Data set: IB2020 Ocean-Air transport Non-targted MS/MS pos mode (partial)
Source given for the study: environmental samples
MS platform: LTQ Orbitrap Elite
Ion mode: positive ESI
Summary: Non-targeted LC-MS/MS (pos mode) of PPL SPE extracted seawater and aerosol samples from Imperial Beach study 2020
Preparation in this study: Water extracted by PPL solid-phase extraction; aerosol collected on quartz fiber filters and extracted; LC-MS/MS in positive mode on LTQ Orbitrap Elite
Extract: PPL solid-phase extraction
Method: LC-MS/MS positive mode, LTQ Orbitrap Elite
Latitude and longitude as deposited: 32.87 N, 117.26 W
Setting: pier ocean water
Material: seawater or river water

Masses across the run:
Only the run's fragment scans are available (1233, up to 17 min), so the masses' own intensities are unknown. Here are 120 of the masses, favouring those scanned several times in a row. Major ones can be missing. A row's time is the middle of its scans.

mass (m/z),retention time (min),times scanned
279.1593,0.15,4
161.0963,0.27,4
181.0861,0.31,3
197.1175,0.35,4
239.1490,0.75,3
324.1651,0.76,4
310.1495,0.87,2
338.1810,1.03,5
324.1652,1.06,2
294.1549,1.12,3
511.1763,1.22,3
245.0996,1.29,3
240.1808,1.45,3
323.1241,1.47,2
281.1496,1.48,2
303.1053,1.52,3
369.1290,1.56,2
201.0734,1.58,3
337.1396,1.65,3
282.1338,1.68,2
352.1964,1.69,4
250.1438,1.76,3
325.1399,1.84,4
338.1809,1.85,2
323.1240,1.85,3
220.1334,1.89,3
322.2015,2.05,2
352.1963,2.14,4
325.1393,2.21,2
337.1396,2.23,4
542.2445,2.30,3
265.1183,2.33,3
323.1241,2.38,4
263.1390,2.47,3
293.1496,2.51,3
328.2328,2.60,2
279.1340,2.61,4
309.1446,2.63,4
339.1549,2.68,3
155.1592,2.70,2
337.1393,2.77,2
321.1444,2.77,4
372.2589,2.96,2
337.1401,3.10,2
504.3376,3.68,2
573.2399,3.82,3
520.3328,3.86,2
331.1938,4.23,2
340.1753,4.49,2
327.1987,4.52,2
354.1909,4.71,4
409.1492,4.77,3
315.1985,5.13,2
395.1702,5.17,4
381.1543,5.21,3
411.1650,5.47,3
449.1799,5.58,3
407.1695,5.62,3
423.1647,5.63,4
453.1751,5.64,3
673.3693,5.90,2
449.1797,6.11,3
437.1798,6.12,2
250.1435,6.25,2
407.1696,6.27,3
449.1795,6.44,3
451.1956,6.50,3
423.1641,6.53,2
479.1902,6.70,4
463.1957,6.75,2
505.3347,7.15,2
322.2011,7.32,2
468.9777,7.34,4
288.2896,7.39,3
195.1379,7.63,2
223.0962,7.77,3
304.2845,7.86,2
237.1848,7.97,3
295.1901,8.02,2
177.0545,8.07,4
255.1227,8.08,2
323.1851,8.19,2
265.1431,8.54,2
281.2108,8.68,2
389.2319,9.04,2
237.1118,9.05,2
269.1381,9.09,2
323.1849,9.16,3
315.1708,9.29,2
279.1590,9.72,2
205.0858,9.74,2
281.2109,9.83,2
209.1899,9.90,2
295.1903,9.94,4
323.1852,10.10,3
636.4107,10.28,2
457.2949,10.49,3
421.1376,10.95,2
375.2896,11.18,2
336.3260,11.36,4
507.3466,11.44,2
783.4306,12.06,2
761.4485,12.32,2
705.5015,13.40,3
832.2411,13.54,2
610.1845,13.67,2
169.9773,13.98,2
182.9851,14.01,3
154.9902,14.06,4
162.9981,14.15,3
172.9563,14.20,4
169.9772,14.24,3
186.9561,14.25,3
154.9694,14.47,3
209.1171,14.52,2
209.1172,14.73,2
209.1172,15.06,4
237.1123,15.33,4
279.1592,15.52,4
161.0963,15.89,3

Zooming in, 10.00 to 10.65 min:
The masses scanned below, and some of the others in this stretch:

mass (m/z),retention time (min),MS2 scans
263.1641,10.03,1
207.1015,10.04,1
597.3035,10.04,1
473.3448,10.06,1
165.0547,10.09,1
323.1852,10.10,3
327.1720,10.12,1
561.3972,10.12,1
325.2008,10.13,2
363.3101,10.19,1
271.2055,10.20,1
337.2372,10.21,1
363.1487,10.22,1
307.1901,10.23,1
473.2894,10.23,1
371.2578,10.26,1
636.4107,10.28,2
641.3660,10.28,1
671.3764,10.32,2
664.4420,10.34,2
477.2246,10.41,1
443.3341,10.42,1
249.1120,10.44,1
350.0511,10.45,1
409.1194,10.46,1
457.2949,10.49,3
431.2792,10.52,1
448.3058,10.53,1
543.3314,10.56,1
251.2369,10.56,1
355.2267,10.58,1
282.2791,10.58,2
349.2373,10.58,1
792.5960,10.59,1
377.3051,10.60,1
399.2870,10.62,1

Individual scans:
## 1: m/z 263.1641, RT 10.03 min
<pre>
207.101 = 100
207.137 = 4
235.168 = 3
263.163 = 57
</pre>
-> Composition C16H23O3+; not identified further. Confidence 0.99.
Peak assignments:
  207.101 C12H15O3+ (loss of C4H8)
  263.163 C16H23O3+ precursor

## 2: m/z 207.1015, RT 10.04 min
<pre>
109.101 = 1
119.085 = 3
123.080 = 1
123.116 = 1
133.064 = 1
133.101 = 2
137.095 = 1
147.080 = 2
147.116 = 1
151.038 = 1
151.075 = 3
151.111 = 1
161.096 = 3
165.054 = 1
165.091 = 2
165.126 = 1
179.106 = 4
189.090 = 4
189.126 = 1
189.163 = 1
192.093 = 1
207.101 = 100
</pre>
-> Composition C12H15O3+; not identified further. Confidence 1.00.
Peak assignments:
  109.101 C8H13+ (loss of C4H2O3)
  119.085 C9H11+ (loss of C3H4O3)
  123.080 C8H11O+ (loss of C4H4O2)
  123.116 C9H15+ (loss of C3O3)
  133.064 C9H9O+ (loss of C3H6O2)
  133.101 C10H13+ (loss of C2H2O3)
  137.095 C9H13O+ (loss of C3H2O2)
  147.080 C10H11O+ (loss of C2H4O2)
  151.038 C8H7O3+ (loss of C4H8)
  151.075 C9H11O2+ (loss of C3H4O)
  151.111 C10H15O+ (loss of C2O2)
  161.096 C11H13O+ (loss of CH2O2)
  165.054 C9H9O3+ (loss of C3H6)
  165.091 C10H13O2+ (loss of C2H2O)
  179.106 C11H15O2+ (loss of CO)
  189.090 C12H13O2+ (loss of H2O)
  207.101 C12H15O3+ precursor

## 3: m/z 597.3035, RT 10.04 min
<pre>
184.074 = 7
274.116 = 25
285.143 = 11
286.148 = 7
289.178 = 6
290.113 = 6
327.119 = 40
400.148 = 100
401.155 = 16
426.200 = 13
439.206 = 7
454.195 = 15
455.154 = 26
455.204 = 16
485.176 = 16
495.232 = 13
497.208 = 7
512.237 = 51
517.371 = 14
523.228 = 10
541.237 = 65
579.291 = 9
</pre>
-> No annotation.

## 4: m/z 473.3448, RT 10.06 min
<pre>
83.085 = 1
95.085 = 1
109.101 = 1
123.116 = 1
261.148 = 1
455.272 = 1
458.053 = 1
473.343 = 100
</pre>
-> [M+Na]+ of C24H50O7; a weak lead is Hexaethylene glycol monododecyl ether, CCCCCCCCCCCCOCCOCCOCCOCCOCCOCCO or something close to it. This ion alone may not settle the call. Confidence 0.52.
Peak assignments:
  83.085 C6H11+
  95.085 C7H11+
  109.101 C8H13+
  123.116 C9H15+
  473.343 C24H50NaO7+ precursor

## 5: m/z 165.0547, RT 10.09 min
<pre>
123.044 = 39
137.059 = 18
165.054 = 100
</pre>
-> Composition C9H9O3+; not identified further. Confidence 1.00.
Peak assignments:
  123.044 C7H7O2+ (loss of C2H2O)
  137.059 C8H9O2+ (loss of CO)
  165.054 C9H9O3+ precursor

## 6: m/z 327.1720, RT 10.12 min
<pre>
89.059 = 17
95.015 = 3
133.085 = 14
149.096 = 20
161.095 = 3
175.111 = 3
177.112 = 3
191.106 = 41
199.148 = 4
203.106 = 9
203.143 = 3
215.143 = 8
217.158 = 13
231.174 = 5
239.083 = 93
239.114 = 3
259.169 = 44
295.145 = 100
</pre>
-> Losses from the precursor: CH4O to 295.145. Candidate ion formulas, none certain: C17H28O4P+ 0.73. Top candidate: [M+H]+ of C17H27O4P. Under C17H28O4P+: peaks explained: 295.145 C16H24O3P+, 239.083 C12H16O3P+, 231.174 C16H23O+, 217.158 C15H21O+, 215.143 C15H19O+, 149.096 C10H13O+.

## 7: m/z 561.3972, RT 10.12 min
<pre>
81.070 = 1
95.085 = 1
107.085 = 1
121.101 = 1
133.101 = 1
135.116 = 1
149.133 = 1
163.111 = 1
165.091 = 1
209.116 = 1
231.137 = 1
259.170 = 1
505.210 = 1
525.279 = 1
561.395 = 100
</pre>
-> [M+Na]+ of C28H58O9; a weak lead is Octaethylene glycol monododecyl ether, CCCCCCCCCCCCOCCOCCOCCOCCOCCOCCOCCOCCO or something close to it. This ion alone may not settle the call. Confidence 0.53.
Peak assignments:
  81.070 C6H9+
  95.085 C7H11+
  107.085 C8H11+
  121.101 C9H13+
  133.101 C10H13+
  135.116 C10H15+
  163.111 C11H15O+
  165.091 C10H13O2+
  209.116 C12H17O3+
  231.137 C15H19O2+
  561.395 C28H58NaO9+ precursor

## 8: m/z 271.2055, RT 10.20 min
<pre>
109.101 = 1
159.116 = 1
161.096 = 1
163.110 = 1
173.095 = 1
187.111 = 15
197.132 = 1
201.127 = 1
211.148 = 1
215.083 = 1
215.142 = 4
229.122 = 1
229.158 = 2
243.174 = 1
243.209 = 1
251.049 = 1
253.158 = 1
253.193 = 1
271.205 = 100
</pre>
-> Composition C19H27O+; not identified further. Confidence 1.00.
Peak assignments:
  109.101 C8H13+ (loss of C11H14O)
  159.116 C12H15+ (loss of C7H12O)
  187.111 C13H15O+ (loss of C6H12)
  197.132 C15H17+ (loss of C4H10O)
  201.127 C14H17O+ (loss of C5H10)
  211.148 C16H19+ (loss of C3H8O)
  215.142 C15H19O+ (loss of C4H8)
  229.158 C16H21O+ (loss of C3H6)
  243.174 C17H23O+ (loss of C2H4)
  243.209 C18H27+ (loss of CO)
  271.205 C19H27O+ precursor

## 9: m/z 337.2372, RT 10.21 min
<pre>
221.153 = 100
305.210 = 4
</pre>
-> Composition C20H33O4+; not identified further. Confidence 1.00.
Peak assignments:
  221.153 C14H21O2+ (loss of C6H12O2)

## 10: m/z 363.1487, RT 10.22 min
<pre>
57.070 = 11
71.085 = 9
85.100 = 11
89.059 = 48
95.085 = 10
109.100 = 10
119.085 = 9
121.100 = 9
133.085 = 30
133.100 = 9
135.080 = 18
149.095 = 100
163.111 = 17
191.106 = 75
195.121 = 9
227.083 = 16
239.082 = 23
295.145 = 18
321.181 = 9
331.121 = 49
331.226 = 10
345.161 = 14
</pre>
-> Losses from the precursor: CH4O to 331.121. Low-mass fragments fit 163.111 C11H15O+, 149.095 C10H13O+, 135.080 C9H11O+, 133.085 C6H13O3+, 121.100 C9H13+, 109.100 C8H13+, 95.085 C7H11+, 89.059 C4H9O2+, 85.100 C6H13+, 71.085 C5H11+, 57.070 C4H9+.

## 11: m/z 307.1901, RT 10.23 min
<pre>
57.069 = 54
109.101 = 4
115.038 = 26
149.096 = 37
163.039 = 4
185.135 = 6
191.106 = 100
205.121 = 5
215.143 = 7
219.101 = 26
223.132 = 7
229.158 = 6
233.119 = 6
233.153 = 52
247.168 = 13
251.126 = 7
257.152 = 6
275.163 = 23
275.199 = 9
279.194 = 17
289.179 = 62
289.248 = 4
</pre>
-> Composition C18H27O4+; not identified further. Confidence 0.97.
Peak assignments:
  57.069 C4H9+
  109.101 C8H13+ (loss of C10H14O4)
  115.038 C5H7O3+ (loss of C13H20O)
  149.096 C10H13O+ (loss of C8H14O3)
  191.106 C12H15O2+ (loss of C6H12O2)
  205.121 C13H17O2+ (loss of C5H10O2)
  215.143 C15H19O+ (loss of C3H8O3)
  219.101 C13H15O3+ (loss of C5H12O)
  223.132 C13H19O3+ (loss of C5H8O)
  229.158 C16H21O+ (loss of C2H6O3)
  233.153 C15H21O2+ (loss of C3H6O2)
  247.168 C16H23O2+ (loss of C2H4O2)
  251.126 C14H19O4+ (loss of C4H8)
  257.152 C17H21O2+
  275.163 C17H23O3+ (loss of CH4O)
  279.194 C17H27O3+ (loss of CO)
  289.179 C18H25O3+ (loss of H2O)

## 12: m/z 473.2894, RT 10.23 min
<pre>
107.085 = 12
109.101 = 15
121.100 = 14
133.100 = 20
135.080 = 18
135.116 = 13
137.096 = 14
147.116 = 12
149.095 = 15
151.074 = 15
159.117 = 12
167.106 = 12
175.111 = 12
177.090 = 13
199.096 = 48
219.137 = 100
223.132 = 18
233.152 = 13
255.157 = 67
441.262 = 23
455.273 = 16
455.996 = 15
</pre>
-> Composition C28H41O6+; not identified further. Confidence 0.93.
Peak assignments:
  107.085 C8H11+
  109.101 C8H13+
  121.100 C9H13+
  133.100 C10H13+
  135.080 C9H11O+
  135.116 C10H15+
  137.096 C9H13O+
  147.116 C11H15+
  149.095 C10H13O+
  151.074 C9H11O2+
  159.117 C12H15+
  167.106 C10H15O2+
  175.111 C12H15O+
  177.090 C11H13O2+
  199.096 C10H15O4+
  219.137 C14H19O2+
  223.132 C13H19O3+
  233.152 C15H21O2+
  255.157 C14H23O4+
  441.262 C27H37O5+ (loss of CH4O)

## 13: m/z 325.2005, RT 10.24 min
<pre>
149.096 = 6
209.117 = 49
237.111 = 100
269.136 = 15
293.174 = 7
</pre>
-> Ion formula probably C18H29O5+. This ion alone may not settle the call. Confidence 0.86.
Peak assignments:
  149.096 C10H13O+ (loss of C8H16O4)
  209.117 C12H17O3+ (loss of C6H12O2)
  237.111 C13H17O4+ (loss of C5H12O)
  269.136 C14H21O5+ (loss of C4H8)
  293.174 C17H25O4+ (loss of CH4O)

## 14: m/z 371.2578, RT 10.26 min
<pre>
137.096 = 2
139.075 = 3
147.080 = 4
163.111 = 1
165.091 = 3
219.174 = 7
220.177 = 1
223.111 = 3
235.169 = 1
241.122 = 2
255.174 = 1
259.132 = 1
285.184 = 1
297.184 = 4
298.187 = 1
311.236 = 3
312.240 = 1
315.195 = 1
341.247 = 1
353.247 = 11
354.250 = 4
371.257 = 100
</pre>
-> Composition C24H35O3+; not identified further. Confidence 1.00.
Peak assignments:
  137.096 C9H13O+
  139.075 C8H11O2+
  147.080 C10H11O+
  163.111 C11H15O+
  165.091 C10H13O2+
  219.174 C15H23O+ (loss of C9H12O2)
  235.169 C15H23O2+ (loss of C9H12O)
  241.122 C16H17O2+ (loss of C8H18O)
  255.174 C18H23O+ (loss of C6H12O2)
  259.132 C16H19O3+ (loss of C8H16)
  285.184 C19H25O2+ (loss of C5H10O)
  297.184 C20H25O2+ (loss of C4H10O)
  311.236 C22H31O+ (loss of C2H4O2)
  315.195 C20H27O3+ (loss of C4H8)
  341.247 C23H33O2+ (loss of CH2O)
  353.247 C24H33O2+ (loss of H2O)
  371.257 C24H35O3+ precursor

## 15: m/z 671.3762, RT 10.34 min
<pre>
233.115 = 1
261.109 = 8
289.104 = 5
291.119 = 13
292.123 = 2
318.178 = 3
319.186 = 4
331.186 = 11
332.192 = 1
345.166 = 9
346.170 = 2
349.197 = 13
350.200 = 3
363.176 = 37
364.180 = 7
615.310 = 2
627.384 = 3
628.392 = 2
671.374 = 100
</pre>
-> C36H56NaO10+; most likely C36H56O10 as [M+Na]+. No structure assigned. Confidence 0.91.
Peak assignments:
  261.109 C13H18NaO4+
  289.104 C14H18NaO5+
  291.119 C14H20NaO5+
  319.186 C17H28NaO4+
  331.186 C18H28NaO4+
  345.166 C18H26NaO5+
  349.197 C18H30NaO5+
  363.176 C18H28NaO6+
  615.310 C32H48NaO10+ (loss of C4H8)
  627.384 C35H56NaO8+ (loss of CO2)
  671.374 C36H56NaO10+ precursor

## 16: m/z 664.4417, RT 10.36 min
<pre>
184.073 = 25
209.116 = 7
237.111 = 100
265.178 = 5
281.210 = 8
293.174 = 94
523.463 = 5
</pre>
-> Candidate ion formulas, none certain: C37H62NO9+ 0.77. Under C37H62NO9+: fragment formulas: 293.174 C17H25O4+, 281.210 C17H29O3+, 265.178 C16H25O3+, 237.111 C13H17O4+, 209.116 C12H17O3+.

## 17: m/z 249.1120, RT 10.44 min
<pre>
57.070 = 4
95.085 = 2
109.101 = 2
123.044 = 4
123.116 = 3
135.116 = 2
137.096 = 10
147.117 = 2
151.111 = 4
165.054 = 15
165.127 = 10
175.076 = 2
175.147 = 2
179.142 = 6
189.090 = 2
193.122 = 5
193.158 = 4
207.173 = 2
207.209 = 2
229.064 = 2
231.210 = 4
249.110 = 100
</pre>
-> Losses from the precursor: C2H4O2 to 189.090. Candidate ion formulas, none certain: C14H17O4+ 0.66. Under C14H17O4+: fragment formulas: 193.122 C12H17O2+, 189.090 C12H13O2+, 175.076 C11H11O2+, 165.127 C11H17O+, 165.054 C9H9O3+, 151.111 C10H15O+, 147.117 C11H15+, 137.096 C9H13O+, 135.116 C10H15+, 123.044 C7H7O2+, 109.101 C8H13+, 95.085 C7H11+, 57.070 C4H9+.

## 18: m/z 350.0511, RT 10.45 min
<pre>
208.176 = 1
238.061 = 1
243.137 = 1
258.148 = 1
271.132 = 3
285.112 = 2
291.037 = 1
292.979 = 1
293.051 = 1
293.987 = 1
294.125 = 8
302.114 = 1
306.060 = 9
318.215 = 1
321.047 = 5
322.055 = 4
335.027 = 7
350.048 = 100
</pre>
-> Losses from the precursor: CO to 322.055, CO2 to 306.060, C4H8 to 293.987.

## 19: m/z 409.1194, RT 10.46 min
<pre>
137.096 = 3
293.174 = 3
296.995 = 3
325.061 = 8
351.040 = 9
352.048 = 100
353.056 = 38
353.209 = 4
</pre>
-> Losses from the precursor: C4H8 to 353.056. Candidate ion formulas, none certain: C23H22O5P+ 0.18.

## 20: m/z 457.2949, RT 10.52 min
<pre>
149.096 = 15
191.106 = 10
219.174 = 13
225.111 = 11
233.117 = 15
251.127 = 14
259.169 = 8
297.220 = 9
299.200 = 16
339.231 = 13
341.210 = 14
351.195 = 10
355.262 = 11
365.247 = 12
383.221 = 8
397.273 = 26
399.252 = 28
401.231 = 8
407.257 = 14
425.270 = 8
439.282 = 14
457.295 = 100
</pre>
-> Composition C28H41O5+; not identified further. Confidence 0.98.
Peak assignments:
  149.096 C10H13O+
  191.106 C12H15O2+
  219.174 C15H23O+
  225.111 C12H17O4+
  233.117 C14H17O3+
  251.127 C14H19O4+
  259.169 C17H23O2+ (loss of C11H18O3)
  297.220 C21H29O+ (loss of C7H12O4)
  299.200 C20H27O2+ (loss of C8H14O3)
  339.231 C23H31O2+ (loss of C5H10O3)
  341.210 C22H29O3+ (loss of C6H12O2)
  355.262 C24H35O2+ (loss of C4H6O3)
  365.247 C25H33O2+ (loss of C3H8O3)
  383.221 C24H31O4+ (loss of C4H10O)
  397.273 C26H37O3+ (loss of C2H4O2)
  399.252 C25H35O4+ (loss of C3H6O)
  401.231 C24H33O5+ (loss of C4H8)
  407.257 C27H35O3+
  439.282 C28H39O4+ (loss of H2O)
  457.295 C28H41O5+ precursor

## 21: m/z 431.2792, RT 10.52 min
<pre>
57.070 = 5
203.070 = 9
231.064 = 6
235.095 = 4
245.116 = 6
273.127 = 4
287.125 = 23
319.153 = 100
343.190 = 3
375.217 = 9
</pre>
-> C26H39O5+; most likely C26H38O5 as [M+H]+. No structure assigned. Confidence 0.84.
Peak assignments:
  57.070 C4H9+
  203.070 C12H11O3+
  231.064 C13H11O4+
  245.116 C15H17O3+ (loss of C11H22O2)
  319.153 C18H23O5+ (loss of C8H16)

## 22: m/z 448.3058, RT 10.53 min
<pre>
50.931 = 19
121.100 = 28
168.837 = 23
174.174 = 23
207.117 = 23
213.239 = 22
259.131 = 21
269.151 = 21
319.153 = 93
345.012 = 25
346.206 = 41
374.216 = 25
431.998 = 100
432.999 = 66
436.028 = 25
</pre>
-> Elutes with scan 21, and the two masses fit one molecule, C26H38O5, as [M+H]+ there and [M+NH4]+ here. So this ion is probably C26H42NO5+.

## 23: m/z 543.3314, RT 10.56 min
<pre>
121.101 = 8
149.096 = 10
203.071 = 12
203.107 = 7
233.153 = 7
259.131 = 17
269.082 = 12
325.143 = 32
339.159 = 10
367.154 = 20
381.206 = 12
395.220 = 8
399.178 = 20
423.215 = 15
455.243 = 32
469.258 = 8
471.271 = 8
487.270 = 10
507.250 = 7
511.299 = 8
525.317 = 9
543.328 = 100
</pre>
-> Ion formula probably C32H47O7+.

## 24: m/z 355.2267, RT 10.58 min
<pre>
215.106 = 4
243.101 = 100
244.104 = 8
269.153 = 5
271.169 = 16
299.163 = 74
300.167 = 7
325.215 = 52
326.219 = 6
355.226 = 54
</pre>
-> Composition C23H31O3+; not identified further. Confidence 0.99.
Peak assignments:
  243.101 C15H15O3+ (loss of C8H16)
  269.153 C18H21O2+ (loss of C5H10O)
  271.169 C18H23O2+ (loss of C5H8O)
  299.163 C19H23O3+ (loss of C4H8)
  325.215 C22H29O2+ (loss of CH2O)
  355.226 C23H31O3+ precursor

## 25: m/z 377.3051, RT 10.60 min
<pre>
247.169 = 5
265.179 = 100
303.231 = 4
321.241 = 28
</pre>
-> Composition C24H41O3+; not identified further. Confidence 0.99.
Peak assignments:
  247.169 C16H23O2+ (loss of C8H18O)
  265.179 C16H25O3+ (loss of C8H16)
  321.241 C20H33O3+ (loss of C4H8)

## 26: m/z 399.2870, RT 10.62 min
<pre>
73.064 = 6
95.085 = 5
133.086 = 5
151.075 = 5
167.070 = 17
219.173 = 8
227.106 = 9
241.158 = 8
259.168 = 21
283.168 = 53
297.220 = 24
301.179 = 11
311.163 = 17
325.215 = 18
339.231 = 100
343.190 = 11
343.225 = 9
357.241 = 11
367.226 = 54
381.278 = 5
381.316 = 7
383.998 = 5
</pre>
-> Composition C24H40NaO3+; not identified further. This ion alone may not settle the call.

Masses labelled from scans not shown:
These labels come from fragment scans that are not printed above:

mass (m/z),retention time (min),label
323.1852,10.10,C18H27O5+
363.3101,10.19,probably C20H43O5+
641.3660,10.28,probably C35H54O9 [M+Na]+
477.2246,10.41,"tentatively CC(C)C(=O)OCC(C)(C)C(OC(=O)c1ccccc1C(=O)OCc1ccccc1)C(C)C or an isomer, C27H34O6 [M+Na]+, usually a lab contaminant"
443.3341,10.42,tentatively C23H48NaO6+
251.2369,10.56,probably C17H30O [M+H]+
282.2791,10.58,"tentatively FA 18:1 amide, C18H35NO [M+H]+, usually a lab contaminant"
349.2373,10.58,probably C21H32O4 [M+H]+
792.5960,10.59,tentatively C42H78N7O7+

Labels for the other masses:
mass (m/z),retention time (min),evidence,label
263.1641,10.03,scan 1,C16H23O3+
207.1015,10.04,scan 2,C12H15O3+
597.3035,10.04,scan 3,unknown
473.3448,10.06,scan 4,"tentatively Hexaethylene glycol monododecyl ether or an isomer, C24H50O7 [M+Na]+, usually a lab contaminant"
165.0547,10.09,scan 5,C9H9O3+
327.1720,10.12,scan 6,unknown
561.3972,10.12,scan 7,"tentatively Octaethylene glycol monododecyl ether or an isomer, C28H58O9 [M+Na]+, usually a lab contaminant"
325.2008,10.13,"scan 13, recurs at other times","tentatively C18H29O5+ (perhaps background, or a peak's tail)"
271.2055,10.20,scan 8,C19H27O+
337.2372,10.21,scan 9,C20H33O4+
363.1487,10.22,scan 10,unknown
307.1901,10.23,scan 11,C18H27O4+
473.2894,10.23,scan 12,C28H41O6+
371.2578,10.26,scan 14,C24H35O3+
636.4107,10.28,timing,probably [M+NH4]+ of the molecule that gives 641.3660 (C35H54O9)
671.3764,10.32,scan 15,probably C36H56O10 [M+Na]+
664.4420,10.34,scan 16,unknown
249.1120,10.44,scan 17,unknown
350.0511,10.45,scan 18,unknown
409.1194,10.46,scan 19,unknown
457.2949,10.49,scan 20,C28H41O5+
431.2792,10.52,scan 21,probably C26H38O5 [M+H]+
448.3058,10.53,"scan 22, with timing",probably [M+NH4]+ of the molecule that gives 431.2792 (C26H38O5)
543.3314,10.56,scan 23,tentatively C32H47O7+
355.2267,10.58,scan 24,C23H31O3+
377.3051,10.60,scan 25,C24H41O3+
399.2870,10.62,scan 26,probably C24H40NaO3+

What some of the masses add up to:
- At 10.28 min, 2 masses probably come from one molecule, C35H54O9: 641.3660 [M+Na]+ and 636.4107 [M+NH4]+.
- At 10.52 min, 2 masses probably come from one molecule, C26H38O5: 431.2792 [M+H]+ and 448.3058 [M+NH4]+.